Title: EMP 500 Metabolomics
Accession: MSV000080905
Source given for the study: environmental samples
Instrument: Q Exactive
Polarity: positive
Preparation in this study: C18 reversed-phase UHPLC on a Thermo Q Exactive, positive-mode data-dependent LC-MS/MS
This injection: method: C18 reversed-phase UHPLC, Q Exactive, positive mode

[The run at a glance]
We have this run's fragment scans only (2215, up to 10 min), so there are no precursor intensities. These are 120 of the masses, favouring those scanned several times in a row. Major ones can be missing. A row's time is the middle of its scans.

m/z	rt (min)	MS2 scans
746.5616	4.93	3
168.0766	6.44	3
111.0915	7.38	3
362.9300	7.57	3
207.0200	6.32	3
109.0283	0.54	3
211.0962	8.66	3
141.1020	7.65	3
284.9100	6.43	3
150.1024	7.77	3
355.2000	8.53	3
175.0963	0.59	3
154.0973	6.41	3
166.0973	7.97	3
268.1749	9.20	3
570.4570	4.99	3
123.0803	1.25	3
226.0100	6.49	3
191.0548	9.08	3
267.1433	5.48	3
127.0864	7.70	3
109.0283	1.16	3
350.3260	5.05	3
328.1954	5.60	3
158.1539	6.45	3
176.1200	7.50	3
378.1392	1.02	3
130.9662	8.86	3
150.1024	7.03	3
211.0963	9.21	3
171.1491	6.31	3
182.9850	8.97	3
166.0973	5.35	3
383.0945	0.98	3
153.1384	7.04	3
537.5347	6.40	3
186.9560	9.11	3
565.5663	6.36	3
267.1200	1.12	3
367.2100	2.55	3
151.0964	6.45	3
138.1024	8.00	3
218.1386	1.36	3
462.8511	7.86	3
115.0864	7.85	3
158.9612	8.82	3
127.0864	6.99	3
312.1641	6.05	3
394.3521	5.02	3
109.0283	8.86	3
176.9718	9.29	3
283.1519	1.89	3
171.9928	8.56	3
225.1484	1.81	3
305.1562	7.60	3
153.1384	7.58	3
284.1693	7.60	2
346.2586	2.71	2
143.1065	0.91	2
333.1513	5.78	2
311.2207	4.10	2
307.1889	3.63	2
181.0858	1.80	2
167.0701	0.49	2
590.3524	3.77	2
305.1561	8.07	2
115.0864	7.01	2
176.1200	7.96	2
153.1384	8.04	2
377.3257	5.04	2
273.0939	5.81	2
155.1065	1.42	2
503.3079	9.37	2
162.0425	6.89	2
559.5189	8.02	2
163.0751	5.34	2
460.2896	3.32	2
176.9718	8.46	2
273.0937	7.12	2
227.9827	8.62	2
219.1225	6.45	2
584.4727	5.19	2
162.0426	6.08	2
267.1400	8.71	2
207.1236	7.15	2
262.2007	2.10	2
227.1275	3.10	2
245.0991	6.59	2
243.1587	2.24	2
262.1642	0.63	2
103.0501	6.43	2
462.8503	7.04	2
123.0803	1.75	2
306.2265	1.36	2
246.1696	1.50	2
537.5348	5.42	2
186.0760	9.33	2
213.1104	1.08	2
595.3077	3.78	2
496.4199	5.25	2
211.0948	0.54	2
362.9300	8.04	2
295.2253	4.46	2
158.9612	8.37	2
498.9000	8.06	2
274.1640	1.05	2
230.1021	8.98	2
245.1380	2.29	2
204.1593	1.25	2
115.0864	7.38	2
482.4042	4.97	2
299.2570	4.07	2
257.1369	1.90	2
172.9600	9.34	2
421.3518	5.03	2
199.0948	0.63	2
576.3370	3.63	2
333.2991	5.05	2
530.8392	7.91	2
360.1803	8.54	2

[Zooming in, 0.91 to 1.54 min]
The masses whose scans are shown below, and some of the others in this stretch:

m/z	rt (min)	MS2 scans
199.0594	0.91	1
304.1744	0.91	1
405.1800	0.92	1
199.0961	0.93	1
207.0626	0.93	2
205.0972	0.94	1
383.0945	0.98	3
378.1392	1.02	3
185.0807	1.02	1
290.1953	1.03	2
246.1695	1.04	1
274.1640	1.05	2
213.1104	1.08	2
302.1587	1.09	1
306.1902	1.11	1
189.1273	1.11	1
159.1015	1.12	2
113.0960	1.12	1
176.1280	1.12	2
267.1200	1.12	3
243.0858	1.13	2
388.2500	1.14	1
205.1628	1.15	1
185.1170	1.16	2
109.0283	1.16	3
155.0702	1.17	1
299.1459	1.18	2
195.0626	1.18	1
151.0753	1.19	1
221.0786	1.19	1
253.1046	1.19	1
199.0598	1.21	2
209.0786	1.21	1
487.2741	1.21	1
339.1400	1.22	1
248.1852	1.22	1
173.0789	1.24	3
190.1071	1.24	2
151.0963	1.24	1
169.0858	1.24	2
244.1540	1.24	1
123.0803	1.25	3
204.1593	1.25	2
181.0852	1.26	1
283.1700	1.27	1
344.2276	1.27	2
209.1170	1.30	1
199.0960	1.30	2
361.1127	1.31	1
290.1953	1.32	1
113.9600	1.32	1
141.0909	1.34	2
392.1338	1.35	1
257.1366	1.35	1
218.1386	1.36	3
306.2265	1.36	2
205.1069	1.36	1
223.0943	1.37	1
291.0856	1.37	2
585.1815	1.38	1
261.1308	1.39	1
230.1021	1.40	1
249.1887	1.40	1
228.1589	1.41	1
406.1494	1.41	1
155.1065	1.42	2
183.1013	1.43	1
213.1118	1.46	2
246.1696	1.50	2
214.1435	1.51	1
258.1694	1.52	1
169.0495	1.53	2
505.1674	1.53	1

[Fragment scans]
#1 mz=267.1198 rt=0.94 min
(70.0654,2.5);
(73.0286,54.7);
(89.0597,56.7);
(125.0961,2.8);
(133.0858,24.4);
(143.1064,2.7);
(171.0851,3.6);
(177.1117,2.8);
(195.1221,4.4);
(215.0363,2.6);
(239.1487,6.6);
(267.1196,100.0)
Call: Ion formula probably C12H20NaO5+. This ion alone may not settle the call.

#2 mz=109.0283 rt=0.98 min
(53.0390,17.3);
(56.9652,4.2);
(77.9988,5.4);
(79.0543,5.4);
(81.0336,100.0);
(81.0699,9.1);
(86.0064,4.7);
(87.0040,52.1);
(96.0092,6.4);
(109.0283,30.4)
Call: Fragment formulas: 81.0336 C5H5O+, 53.0390 C4H5+. Ion formula C6H5O2+; adduct and structure open.
Ranked candidates: 1,4-benzoquinone, O=C1C=CC(=O)C=C1 as [M+H]+: 27%; 5-Hydroxymethyl-2-furancarboxaldehyde, O=Cc1ccc(CO)o1 as [M+H-H2O]+: 10%; 1,2-Benzoquinone, O=C1C=CC=CC1=O as [M+H]+: 6%; other: 57%

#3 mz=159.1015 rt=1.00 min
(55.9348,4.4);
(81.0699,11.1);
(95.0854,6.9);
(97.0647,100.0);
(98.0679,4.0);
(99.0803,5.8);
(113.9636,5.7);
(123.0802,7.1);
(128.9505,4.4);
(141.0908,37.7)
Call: Peaks explained: 141.0908 C8H13O2+, 123.0802 C8H11O+, 99.0803 C6H11O+, 97.0647 C6H9O+, 95.0854 C7H11+, 81.0699 C6H9+. Likely formula C8H14O3 ([M+H]+, ion C8H15O3+).

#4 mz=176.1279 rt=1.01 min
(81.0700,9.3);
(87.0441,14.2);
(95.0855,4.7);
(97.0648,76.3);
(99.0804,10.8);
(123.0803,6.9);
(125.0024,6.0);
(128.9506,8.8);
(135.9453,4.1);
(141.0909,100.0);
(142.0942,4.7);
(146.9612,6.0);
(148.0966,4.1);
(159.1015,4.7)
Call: Elutes with scan 3, and the two masses fit one molecule, C8H14O3, as [M+H]+ there and [M+NH4]+ here. That would make the ion C8H18NO3+.
Ranked candidates for C8H14O3 [M+NH4]+: 5-ethyl-5-[(1R)-1-hydroxyethyl]oxolan-2-one, CCC1(C(C)O)CCC(=O)O1: 5%; 4-ethyl-5-oxohexanoic acid, CCC(CCC(=O)O)C(C)=O: 5%; 6-(1-hydroxyethyl)-5-methyloxan-2-one, CC(O)C1OC(=O)CCC1C: 4%; other: 86%

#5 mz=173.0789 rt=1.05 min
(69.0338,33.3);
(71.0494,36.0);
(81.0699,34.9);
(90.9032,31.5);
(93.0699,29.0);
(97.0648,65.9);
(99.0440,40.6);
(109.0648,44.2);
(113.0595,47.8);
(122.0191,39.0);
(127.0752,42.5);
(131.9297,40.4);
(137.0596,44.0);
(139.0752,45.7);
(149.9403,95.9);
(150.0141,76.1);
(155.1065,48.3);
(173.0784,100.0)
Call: Ion formula probably C6H14NaO4+. A better scan would help confirm this. Some main peaks are unassigned, so the spectrum may be mixed.

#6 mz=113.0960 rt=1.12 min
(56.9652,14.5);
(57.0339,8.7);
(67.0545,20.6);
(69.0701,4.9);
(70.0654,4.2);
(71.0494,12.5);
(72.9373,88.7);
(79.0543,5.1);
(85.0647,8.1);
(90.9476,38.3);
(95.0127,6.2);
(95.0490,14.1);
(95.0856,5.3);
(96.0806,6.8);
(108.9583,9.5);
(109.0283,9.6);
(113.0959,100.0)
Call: Precursor loses C3H6 to 71.0494, C2H6O to 67.0545. Assigned product ions: 71.0494 C4H7O+, 67.0545 C5H7+. Likely formula C7H12O ([M+H]+, ion C7H13O+).

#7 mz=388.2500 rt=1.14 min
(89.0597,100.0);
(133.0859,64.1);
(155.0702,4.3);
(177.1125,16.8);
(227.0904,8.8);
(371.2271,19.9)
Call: By mass alone: 133.0859 C6H13O3+, 89.0597 C4H9O2+. Often a marker: 133.0859 (polyethylene glycol unit), 89.0597 (polyethylene glycol unit); isomers are possible. Formula candidates: C20H38NO4S+ 0.30. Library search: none.

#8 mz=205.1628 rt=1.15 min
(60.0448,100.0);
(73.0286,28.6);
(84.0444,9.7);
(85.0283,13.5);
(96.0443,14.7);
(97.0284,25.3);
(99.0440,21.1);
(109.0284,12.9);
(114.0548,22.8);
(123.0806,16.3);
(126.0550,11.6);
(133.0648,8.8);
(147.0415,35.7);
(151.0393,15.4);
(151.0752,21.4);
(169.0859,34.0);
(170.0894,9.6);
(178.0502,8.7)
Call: Ion formula probably C10H22NO3+. What was isolated is the M+1 isotope of that ion.

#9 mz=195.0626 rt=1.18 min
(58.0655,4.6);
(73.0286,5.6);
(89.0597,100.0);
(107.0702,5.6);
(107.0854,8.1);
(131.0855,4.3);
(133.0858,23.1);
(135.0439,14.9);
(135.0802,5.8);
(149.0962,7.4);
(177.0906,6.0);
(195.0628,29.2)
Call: Likely formula C8H12O4 ([M+Na]+, ion C8H12NaO4+). This ion alone may not settle the call.

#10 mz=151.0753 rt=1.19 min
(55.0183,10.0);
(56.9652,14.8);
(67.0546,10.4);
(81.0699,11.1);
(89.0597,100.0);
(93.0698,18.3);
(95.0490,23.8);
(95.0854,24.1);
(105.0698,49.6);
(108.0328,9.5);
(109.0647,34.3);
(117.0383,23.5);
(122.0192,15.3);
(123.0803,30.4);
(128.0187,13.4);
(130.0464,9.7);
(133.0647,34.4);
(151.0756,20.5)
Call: Precursor loses H2O to 133.0647, CO to 123.0803, C2H2O to 109.0647, CH2O2 to 105.0698. Peaks explained: 133.0647 C9H9O+, 109.0647 C7H9O+, 105.0698 C8H9+. Ion formula C9H11O2+; adduct and structure open.

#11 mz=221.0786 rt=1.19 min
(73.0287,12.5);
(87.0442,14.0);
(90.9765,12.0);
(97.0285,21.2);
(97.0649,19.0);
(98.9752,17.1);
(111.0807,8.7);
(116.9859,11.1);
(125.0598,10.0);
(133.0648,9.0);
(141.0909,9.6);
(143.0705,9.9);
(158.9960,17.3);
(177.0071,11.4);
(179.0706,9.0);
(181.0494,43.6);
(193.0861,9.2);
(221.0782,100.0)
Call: Likely formula C10H14O4 ([M+Na]+, ion C10H14NaO4+). This ion alone may not settle the call.

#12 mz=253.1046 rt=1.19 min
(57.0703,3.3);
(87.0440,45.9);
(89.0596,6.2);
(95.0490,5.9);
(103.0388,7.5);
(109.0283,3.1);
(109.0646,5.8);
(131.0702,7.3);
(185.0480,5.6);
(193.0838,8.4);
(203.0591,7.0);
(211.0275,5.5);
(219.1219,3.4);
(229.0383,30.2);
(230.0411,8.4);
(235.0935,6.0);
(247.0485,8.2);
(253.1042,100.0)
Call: Precursor loses H2O to 235.0935, C2H4O2 to 193.0838. Peaks explained: 193.0838 C9H14NaO3+, 131.0702 C6H11O3+, 103.0388 C4H7O3+, 87.0440 C4H7O2+. Likely formula C11H18O5 ([M+Na]+, ion C11H18NaO5+).

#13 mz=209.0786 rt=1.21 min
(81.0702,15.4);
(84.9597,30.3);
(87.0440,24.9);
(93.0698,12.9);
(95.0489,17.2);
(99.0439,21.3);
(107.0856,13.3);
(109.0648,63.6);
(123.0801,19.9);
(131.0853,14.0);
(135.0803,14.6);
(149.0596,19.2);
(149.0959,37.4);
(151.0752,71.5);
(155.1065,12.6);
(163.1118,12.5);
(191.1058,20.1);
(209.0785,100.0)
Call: Likely formula C9H14O4 ([M+Na]+, ion C9H14NaO4+). This ion alone may not settle the call.

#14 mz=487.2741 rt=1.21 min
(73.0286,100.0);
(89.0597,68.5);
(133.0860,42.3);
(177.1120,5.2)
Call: Fragment formulas: 133.0860 C6H13O3+, 89.0597 C4H9O2+, 73.0286 C3H5O2+. Ion formula probably C21H43O12+.
Ranked candidates for C21H42O12 [M+H]+: O=COCCOCCOCCOCCOCCOCCOCCOCCOCCOCCO (in silico): 14%; other: 86%

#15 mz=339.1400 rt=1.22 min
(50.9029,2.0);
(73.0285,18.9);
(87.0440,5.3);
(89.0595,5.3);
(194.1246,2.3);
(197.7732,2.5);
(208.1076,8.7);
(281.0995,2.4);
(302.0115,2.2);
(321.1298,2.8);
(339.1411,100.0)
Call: Precursor loses H2O to 321.1298. By mass alone: 89.0595 C4H9O2+, 87.0440 C4H7O2+, 73.0285 C3H5O2+. Often a marker: 89.0595 (polyethylene glycol unit); isomers are possible. Formula candidates: C15H24NaO7+ 0.48. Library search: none.

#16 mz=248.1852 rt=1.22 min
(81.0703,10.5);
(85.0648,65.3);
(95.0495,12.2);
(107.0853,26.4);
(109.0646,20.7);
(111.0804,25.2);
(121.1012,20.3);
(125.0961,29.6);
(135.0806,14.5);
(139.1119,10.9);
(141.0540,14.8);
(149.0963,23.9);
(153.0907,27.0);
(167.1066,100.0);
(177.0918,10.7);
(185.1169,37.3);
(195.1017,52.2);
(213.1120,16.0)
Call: Fragments: 185.1169 C10H17O3+, 167.1066 C10H15O2+, 85.0648 C5H9O+. Likely formula C12H22O4 ([M+NH4]+, ion C12H26NO4+).

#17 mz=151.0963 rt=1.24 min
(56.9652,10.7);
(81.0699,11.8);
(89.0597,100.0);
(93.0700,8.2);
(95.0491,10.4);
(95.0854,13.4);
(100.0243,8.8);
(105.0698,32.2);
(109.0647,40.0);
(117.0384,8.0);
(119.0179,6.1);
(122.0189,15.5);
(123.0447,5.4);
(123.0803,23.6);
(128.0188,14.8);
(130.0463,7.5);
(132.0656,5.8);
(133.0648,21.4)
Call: [M+H]+ of C6H14O4; best candidate, uncertain: Triethylene glycol, OCCOCCOCCO. Some main peaks are unassigned, so the spectrum may be mixed.

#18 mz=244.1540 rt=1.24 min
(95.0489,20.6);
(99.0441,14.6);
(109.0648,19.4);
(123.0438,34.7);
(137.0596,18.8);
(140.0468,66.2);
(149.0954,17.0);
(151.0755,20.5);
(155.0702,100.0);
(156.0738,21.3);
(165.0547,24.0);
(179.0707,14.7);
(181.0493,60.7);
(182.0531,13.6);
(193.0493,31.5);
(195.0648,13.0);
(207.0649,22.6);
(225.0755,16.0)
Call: Assigned ions: 155.0702 C8H11O3+, 151.0755 C9H11O2+, 149.0954 C10H13O+, 123.0438 C7H7O2+, 109.0648 C7H9O+, 95.0489 C6H7O+. Likely formula C12H18O4 ([M+NH4]+, ion C12H22NO4+).

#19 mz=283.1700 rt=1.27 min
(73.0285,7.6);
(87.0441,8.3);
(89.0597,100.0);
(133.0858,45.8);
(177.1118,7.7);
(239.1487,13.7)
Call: By mass alone: 133.0858 C6H13O3+, 89.0597 C4H9O2+, 87.0441 C4H7O2+, 73.0285 C3H5O2+. Often a marker: 133.0858 (polyethylene glycol unit), 89.0597 (polyethylene glycol unit); isomers are possible. No confident formula. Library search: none.

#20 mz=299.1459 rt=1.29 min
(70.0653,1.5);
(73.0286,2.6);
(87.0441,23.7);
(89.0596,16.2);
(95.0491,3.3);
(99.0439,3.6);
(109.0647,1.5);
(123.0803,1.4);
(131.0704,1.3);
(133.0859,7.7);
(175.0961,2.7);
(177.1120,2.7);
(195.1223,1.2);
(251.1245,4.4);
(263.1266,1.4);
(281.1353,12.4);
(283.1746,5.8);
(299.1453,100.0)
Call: Precursor loses H2O to 281.1353. Ion formula probably C13H24NaO6+. A better scan would help confirm this.

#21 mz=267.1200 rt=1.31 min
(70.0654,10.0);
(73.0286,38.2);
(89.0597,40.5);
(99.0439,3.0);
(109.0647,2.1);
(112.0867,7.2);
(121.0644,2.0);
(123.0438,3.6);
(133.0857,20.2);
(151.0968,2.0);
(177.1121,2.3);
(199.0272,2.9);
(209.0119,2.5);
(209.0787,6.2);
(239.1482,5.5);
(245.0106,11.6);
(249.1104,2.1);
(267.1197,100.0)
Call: By mass alone: 133.0857 C6H13O3+, 112.0867 C5H10N3+, 89.0597 C4H9O2+, 73.0286 C3H5O2+, 70.0654 C4H8N+. Often a marker: 133.0857 (polyethylene glycol unit), 89.0597 (polyethylene glycol unit), 70.0654 (proline immonium); isomers are possible. Formula candidates: C10H15N6O3+ 0.11. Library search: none.

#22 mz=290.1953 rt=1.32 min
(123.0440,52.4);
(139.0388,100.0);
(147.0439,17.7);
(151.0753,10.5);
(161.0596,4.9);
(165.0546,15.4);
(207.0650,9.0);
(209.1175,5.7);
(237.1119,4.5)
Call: No confident formula. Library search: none.

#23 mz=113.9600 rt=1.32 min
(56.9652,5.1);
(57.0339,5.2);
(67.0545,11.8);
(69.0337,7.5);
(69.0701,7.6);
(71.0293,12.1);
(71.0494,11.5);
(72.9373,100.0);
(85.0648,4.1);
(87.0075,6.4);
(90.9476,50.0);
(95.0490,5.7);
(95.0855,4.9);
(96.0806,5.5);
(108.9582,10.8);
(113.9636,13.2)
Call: No confident formula. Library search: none.

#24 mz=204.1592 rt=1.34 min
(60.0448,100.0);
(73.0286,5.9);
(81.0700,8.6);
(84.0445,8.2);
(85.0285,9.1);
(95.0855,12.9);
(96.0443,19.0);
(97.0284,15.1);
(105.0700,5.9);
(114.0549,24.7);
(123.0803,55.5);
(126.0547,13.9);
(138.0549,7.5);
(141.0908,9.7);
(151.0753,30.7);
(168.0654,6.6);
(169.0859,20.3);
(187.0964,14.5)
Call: Fragment formulas: 123.0803 C8H11O+, 96.0443 C5H6NO+, 60.0448 C2H6NO+. Likely formula C10H21NO3 ([M+H]+, ion C10H22NO3+).
Ranked candidates for C10H21NO3 [M+H]+: CCCCCC(C)NC(CO)C(=O)O: 7%; other: 93%

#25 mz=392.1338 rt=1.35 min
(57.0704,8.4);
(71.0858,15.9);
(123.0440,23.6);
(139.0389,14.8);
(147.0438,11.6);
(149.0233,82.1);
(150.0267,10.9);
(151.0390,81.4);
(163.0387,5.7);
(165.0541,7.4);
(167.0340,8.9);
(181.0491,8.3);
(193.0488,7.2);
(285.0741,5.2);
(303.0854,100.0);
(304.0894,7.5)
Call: Fragment formulas: 303.0854 C16H15O6+, 149.0233 C8H5O3+. Likely formula C19H18O8 ([M+NH4]+, ion C19H22NO8+).

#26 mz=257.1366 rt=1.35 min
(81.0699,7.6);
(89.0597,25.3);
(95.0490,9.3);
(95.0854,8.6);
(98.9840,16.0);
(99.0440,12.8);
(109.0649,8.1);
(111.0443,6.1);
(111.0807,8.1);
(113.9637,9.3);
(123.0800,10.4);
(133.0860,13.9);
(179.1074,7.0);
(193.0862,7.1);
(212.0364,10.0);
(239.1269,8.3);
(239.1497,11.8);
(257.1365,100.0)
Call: Precursor loses H2O to 239.1269. By mass alone: 133.0860 C6H13O3+, 99.0440 C5H7O2+, 95.0854 C7H11+, 95.0490 C6H7O+, 89.0597 C4H9O2+. Often a marker: 133.0860 (polyethylene glycol unit), 89.0597 (polyethylene glycol unit); isomers are possible. No confident formula. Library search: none.

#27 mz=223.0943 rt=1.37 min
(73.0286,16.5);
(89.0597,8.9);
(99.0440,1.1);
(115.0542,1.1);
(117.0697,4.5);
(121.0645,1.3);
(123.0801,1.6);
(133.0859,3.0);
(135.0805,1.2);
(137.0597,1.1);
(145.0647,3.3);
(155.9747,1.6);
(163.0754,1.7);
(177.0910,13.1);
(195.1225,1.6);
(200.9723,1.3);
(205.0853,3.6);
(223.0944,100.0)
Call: Likely formula C10H16O4 ([M+Na]+, ion C10H16NaO4+). This ion alone may not settle the call.

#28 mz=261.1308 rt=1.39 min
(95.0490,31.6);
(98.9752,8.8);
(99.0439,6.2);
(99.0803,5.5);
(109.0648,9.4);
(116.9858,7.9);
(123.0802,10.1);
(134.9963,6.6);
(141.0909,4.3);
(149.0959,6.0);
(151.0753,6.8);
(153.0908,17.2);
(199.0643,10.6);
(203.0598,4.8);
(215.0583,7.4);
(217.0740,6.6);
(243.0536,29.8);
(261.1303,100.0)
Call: Likely pentaethylene glycol, OCCOCCOCCOCCOCCO (C10H22O6, [M+Na]+). This ion alone may not settle the call.

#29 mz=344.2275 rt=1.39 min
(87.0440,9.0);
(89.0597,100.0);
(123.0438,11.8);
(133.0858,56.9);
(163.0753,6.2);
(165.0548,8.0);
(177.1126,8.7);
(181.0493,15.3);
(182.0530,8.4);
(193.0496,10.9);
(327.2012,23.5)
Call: Precursor loses NH3 to 327.2012. Assigned product ions: 327.2012 C14H31O8+, 133.0858 C6H13O3+, 123.0438 C7H7O2+, 89.0597 C4H9O2+. Likely heptaethylene glycol, OCCOCCOCCOCCOCCOCCOCCO (C14H30O8, [M+NH4]+).
Ranked candidates for C14H30O8 [M+NH4]+: heptaethylene glycol, OCCOCCOCCOCCOCCOCCOCCO: 78%; other: 22%

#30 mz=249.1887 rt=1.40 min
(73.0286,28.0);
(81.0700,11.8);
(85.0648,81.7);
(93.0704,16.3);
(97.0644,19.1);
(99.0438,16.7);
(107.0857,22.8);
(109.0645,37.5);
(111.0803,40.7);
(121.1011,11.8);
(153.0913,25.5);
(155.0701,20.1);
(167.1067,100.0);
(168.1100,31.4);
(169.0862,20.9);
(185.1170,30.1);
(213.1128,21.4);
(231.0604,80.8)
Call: No confident formula. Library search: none.

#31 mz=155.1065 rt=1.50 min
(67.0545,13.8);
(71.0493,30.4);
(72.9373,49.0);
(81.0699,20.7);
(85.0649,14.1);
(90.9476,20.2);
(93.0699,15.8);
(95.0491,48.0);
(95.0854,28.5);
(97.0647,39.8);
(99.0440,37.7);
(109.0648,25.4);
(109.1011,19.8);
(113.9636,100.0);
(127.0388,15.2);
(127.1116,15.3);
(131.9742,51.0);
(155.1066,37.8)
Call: Precursor loses CH2O2 to 109.1011, C2H6O to 109.0648, C4H8 to 99.0440, C2H4O2 to 95.0854. Assigned product ions: 109.0648 C7H9O+, 99.0440 C5H7O2+, 97.0647 C6H9O+, 95.0854 C7H11+, 95.0491 C6H7O+, 71.0493 C4H7O+. Likely formula C9H14O2 ([M+H]+, ion C9H15O2+).

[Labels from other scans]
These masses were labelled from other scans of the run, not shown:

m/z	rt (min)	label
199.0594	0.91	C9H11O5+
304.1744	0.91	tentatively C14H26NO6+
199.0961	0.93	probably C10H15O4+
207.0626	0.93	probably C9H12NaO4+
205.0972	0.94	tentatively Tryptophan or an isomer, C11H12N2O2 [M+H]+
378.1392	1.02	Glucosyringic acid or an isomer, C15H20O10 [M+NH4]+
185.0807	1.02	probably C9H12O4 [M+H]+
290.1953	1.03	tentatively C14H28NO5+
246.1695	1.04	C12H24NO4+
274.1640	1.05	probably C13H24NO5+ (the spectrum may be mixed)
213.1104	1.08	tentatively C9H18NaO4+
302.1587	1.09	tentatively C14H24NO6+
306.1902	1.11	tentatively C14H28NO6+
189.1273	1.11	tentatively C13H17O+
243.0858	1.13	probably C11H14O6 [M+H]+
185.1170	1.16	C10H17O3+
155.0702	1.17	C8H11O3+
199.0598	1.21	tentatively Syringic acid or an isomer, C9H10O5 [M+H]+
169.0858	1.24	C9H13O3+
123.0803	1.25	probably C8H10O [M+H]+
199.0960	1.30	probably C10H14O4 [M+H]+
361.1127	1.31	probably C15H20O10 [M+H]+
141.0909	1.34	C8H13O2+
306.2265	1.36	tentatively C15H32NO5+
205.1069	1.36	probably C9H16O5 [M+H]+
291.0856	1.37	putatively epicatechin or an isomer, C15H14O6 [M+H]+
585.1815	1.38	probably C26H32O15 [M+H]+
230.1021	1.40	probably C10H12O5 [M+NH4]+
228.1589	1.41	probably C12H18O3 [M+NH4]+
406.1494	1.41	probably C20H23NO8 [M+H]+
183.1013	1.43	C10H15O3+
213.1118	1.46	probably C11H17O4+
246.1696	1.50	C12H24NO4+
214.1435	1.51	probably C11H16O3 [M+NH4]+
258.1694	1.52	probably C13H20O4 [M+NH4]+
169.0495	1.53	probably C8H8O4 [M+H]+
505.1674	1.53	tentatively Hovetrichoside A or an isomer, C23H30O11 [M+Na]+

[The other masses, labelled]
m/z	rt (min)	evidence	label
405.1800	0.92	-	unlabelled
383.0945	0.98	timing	probably [M+Na]+ of the molecule that gives 378.1392 (Glucosyringic acid or an isomer)
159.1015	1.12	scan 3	probably C8H14O3 [M+H]+
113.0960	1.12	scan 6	probably C7H12O [M+H]+
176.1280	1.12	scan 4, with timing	probably [M+NH4]+ of the molecule that gives 159.1015 (C8H14O3)
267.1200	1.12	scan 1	tentatively C12H20NaO5+
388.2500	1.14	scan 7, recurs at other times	unlabelled (perhaps background, or a peak's tail)
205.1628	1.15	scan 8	perhaps an isotope peak of C10H22NO3+
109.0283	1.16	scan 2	C6H5O2+
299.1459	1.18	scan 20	tentatively C13H24NaO6+
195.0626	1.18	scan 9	probably C8H12O4 [M+Na]+
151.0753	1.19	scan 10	C9H11O2+
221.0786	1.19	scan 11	probably C10H14O4 [M+Na]+
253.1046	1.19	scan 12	probably C11H18O5 [M+Na]+
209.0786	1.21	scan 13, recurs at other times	probably C9H14O4 [M+Na]+ (perhaps background, or a peak's tail)
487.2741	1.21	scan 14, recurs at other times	tentatively C21H43O12+ (perhaps background, or a peak's tail)
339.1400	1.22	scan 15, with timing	probably [2M+K]+ of the molecule that gives 151.0963 (tentatively Triethylene glycol), usually a lab contaminant
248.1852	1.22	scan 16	probably C12H22O4 [M+NH4]+
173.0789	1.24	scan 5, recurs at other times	tentatively C6H14NaO4+ (the spectrum may be mixed) (perhaps background, or a peak's tail)
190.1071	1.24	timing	probably [M+NH4]+ of the molecule that gives 195.0626 (C8H12O4)
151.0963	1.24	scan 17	tentatively Triethylene glycol, C6H14O4 [M+H]+ (the spectrum may be mixed), usually a lab contaminant
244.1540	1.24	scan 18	probably C12H18O4 [M+NH4]+
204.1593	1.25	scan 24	probably C10H21NO3 [M+H]+
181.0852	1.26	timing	probably [M+H-H2O]+ of the molecule that gives 199.0960 (C10H14O4)
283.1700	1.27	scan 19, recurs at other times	unlabelled (perhaps background, or a peak's tail)
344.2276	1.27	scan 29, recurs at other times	likely heptaethylene glycol, C14H30O8 [M+NH4]+, usually a lab contaminant (perhaps background, or a peak's tail)
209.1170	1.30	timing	probably [M+H-H2O]+ of the molecule that gives 244.1540 (C12H18O4)
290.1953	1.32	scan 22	unlabelled
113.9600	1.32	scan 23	unlabelled
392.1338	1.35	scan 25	probably C19H18O8 [M+NH4]+
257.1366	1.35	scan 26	unlabelled
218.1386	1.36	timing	probably [M+NH4]+ of the molecule that gives 223.0943 (C10H16O4)
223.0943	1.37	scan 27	probably C10H16O4 [M+Na]+
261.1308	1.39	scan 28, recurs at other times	likely pentaethylene glycol, C10H22O6 [M+Na]+, usually a lab contaminant (perhaps background, or a peak's tail)
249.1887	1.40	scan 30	unlabelled
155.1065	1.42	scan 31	probably C9H14O2 [M+H]+

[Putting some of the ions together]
- At 1.02 min, 2 masses probably come from one molecule, Glucosyringic acid or an isomer (C15H20O10): 378.1392 [M+NH4]+ and 383.0945 [M+Na]+.
- At 1.12 min, 2 masses probably come from one molecule, C8H14O3: 159.1015 [M+H]+ and 176.1280 [M+NH4]+.
- At 1.18 min, 2 masses probably come from one molecule, C8H12O4: 195.0626 [M+Na]+ and 190.1071 [M+NH4]+.
- At 1.24 min, 2 masses probably come from one molecule, tentatively Triethylene glycol (C6H14O4), usually a lab contaminant: 151.0963 [M+H]+ and 339.1400 [2M+K]+.
- At 1.24 min, 2 masses probably come from one molecule, C12H18O4: 244.1540 [M+NH4]+ and 209.1170 [M+H-H2O]+.
- At 1.30 min, 2 masses probably come from one molecule, C10H14O4: 199.0960 [M+H]+ and 181.0852 [M+H-H2O]+.
- At 1.37 min, 2 masses probably come from one molecule, C10H16O4: 223.0943 [M+Na]+ and 218.1386 [M+NH4]+.